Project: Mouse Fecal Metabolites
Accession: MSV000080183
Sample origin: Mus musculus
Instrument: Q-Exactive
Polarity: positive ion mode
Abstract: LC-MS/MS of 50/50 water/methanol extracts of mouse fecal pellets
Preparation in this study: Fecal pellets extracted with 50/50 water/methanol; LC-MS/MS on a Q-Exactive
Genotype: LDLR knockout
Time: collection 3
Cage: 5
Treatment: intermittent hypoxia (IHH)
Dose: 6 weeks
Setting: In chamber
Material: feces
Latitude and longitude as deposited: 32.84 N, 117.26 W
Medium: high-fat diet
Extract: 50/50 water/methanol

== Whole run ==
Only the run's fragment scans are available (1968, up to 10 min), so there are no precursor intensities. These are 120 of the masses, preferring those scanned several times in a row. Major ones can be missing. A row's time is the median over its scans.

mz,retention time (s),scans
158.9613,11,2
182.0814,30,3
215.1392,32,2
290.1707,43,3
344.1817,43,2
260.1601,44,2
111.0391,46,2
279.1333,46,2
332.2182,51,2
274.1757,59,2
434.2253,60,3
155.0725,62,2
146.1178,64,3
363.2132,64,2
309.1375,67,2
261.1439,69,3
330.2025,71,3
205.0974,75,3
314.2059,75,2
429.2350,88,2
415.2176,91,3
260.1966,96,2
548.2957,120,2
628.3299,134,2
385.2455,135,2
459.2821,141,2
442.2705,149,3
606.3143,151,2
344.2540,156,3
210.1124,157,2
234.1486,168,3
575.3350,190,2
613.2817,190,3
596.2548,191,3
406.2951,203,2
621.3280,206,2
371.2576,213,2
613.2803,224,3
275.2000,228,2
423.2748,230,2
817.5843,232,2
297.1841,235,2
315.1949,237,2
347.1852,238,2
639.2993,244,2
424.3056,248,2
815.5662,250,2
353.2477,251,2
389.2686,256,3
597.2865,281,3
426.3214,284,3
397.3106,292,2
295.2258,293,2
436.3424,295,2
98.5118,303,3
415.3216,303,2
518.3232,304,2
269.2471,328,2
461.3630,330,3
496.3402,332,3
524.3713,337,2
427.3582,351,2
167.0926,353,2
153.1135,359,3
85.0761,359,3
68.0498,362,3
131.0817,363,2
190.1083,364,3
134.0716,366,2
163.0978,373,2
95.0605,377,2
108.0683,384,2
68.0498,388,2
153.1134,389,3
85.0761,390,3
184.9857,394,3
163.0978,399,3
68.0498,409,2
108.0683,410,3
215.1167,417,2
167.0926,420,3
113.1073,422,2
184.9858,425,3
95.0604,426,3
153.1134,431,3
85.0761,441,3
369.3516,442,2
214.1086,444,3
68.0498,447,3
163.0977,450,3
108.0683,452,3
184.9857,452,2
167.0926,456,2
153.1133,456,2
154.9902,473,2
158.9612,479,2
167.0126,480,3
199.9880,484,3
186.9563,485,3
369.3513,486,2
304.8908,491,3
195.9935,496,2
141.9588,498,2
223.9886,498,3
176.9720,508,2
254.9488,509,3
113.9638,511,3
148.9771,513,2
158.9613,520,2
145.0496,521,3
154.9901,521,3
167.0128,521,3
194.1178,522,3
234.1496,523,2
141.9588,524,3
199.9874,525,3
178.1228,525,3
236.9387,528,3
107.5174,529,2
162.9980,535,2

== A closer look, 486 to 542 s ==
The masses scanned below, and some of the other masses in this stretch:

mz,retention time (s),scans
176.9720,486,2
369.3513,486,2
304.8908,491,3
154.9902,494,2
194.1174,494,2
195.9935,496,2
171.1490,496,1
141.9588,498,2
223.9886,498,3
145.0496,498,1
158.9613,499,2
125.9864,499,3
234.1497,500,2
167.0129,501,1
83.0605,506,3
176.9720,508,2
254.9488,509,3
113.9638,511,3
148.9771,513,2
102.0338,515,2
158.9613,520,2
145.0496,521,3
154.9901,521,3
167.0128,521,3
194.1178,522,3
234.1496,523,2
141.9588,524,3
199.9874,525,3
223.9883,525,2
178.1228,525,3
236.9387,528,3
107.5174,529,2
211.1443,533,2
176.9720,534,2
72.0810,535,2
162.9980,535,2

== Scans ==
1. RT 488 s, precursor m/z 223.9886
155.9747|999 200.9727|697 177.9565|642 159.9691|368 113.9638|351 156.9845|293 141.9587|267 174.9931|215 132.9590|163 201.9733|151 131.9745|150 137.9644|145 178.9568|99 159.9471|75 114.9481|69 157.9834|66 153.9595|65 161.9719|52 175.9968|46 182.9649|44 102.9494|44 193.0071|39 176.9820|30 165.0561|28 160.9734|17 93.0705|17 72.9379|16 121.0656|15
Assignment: Reads as inorganic or metal-containing ion. (p = 0.80)

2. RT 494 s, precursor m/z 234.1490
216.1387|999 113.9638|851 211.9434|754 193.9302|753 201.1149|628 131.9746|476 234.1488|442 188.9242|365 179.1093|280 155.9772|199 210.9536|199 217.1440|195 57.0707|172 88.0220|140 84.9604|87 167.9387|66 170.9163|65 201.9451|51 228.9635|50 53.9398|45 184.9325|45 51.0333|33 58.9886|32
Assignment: The ion is C14H20NO2+. Much of the strong signal is not assigned to this ion.

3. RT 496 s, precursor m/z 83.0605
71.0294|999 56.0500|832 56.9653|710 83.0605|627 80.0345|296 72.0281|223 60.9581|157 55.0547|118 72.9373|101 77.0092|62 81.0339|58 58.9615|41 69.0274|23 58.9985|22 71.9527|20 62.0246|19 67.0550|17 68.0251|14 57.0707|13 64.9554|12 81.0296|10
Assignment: Ion formula probably C4H7N2+. Another ion of the same compound would help confirm this. Much of the strong signal is not assigned to this ion.

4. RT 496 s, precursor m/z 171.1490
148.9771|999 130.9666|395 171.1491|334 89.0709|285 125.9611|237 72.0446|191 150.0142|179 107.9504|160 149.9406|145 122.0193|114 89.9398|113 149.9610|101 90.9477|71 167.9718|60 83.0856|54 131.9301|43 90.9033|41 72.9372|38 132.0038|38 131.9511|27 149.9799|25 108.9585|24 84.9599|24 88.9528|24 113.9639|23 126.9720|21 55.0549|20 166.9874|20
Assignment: Ion formula probably C9H19N2O+. A better scan would help confirm this. Much of the strong signal is not assigned to this ion.

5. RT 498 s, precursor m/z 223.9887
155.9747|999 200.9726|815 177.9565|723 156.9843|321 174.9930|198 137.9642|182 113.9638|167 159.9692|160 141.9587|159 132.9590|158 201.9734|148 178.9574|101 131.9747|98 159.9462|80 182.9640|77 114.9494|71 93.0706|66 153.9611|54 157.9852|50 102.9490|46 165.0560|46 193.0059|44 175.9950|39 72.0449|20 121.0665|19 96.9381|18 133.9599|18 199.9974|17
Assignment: Reads as inorganic or metal-containing ion. (p = 0.80)

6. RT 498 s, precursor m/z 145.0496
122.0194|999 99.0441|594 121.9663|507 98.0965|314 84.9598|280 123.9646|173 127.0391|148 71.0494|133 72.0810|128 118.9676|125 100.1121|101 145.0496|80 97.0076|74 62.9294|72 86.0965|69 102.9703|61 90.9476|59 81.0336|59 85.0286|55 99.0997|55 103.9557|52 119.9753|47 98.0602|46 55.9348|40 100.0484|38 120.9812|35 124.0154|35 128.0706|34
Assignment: The ion is C6H9O4+. Much of the strong signal is not assigned to this ion.

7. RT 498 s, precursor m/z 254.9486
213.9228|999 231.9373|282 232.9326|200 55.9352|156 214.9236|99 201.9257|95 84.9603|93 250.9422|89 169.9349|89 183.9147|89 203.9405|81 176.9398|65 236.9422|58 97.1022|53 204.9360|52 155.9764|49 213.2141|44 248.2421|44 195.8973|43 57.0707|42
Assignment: Reads as inorganic or metal-containing ion. (p = 0.80)

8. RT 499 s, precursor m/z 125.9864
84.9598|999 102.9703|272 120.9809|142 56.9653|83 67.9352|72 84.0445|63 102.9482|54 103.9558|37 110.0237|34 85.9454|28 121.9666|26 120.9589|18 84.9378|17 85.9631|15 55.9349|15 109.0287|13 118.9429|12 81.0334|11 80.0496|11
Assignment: Reads as calcium adduct ion (CaC3H4NO2+). (p = 0.65)

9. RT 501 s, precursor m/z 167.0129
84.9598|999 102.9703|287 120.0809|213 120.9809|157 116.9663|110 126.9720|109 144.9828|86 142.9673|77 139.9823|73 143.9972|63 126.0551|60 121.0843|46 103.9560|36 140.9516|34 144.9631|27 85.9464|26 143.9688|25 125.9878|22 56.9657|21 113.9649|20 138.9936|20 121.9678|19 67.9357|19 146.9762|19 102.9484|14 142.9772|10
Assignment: Reads as inorganic or metal-containing ion. (p = 0.80)

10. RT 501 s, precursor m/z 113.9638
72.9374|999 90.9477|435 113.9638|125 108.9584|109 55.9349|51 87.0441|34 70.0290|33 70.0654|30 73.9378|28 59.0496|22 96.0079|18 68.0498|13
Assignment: Reads as iron adduct ion (FeC2H4NO+). (p = 0.97)

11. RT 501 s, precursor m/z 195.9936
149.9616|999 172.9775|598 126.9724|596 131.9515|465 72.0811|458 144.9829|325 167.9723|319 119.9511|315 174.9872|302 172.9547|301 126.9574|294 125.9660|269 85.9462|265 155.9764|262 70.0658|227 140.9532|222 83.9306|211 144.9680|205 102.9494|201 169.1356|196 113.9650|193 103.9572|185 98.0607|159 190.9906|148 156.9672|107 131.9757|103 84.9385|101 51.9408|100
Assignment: Reads as inorganic or metal-containing ion. (p = 0.80)

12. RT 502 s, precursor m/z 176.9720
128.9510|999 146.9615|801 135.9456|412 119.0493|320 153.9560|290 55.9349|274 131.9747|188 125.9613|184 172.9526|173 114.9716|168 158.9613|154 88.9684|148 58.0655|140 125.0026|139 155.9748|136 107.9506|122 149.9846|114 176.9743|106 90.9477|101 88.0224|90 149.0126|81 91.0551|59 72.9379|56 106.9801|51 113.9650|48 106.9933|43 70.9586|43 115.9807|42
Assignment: Reads as inorganic or metal-containing ion. (p = 0.80)

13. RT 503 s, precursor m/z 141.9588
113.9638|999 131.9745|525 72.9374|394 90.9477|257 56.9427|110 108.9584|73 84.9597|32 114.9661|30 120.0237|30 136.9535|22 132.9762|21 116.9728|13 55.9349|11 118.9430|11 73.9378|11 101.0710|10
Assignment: Reads as inorganic or metal-containing ion. (p = 0.80)

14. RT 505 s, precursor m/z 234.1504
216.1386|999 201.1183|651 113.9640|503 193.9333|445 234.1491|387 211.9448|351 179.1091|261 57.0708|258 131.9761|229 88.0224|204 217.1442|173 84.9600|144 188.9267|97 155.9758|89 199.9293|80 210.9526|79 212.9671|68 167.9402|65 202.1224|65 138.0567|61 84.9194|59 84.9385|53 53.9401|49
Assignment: Ion formula probably C14H20NO2+. A better scan would help confirm this. Much of the strong signal is not assigned to this ion.

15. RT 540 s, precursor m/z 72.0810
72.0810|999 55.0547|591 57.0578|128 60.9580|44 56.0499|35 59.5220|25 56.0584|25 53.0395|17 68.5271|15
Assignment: The ion is C4H10N+. (p = 1.00).
Peaks:
  72.0810 C4H10N+ precursor
  56.0499 C3H6N+ (CH4 lost)
  55.0547 C4H7+ (NH3 lost)

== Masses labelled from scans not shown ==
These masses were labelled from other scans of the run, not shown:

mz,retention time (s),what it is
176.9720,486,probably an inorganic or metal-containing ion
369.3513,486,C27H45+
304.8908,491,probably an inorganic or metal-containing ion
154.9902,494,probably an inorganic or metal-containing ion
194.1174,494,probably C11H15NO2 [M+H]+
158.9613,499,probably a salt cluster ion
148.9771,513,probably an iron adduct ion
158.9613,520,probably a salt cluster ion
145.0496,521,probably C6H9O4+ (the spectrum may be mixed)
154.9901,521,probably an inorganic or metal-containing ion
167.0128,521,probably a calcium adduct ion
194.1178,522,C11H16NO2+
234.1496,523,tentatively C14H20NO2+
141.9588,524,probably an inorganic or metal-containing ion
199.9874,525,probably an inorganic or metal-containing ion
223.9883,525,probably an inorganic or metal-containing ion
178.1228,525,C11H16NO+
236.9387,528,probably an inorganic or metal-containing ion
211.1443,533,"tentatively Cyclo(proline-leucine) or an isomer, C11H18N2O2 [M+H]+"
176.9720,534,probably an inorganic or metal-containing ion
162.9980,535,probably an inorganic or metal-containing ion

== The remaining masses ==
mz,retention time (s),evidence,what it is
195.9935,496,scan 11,probably an inorganic or metal-containing ion
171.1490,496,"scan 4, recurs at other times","tentatively C9H19N2O+ (the spectrum may be mixed) (perhaps background, or a peak's tail)"
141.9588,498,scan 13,probably an inorganic or metal-containing ion
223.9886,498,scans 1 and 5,probably an inorganic or metal-containing ion
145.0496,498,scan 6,probably C6H9O4+ (the spectrum may be mixed)
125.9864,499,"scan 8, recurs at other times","probably a calcium adduct ion (perhaps background, or a peak's tail)"
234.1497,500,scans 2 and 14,probably C14H20NO2+ (the spectrum may be mixed)
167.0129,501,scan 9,probably an inorganic or metal-containing ion
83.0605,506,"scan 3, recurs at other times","tentatively C4H7N2+ (the spectrum may be mixed) (perhaps background, or a peak's tail)"
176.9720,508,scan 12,probably an inorganic or metal-containing ion
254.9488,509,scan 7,probably an inorganic or metal-containing ion
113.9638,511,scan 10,probably an iron adduct ion
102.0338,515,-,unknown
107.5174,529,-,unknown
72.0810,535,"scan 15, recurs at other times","C4H10N+ (perhaps background, or a peak's tail)"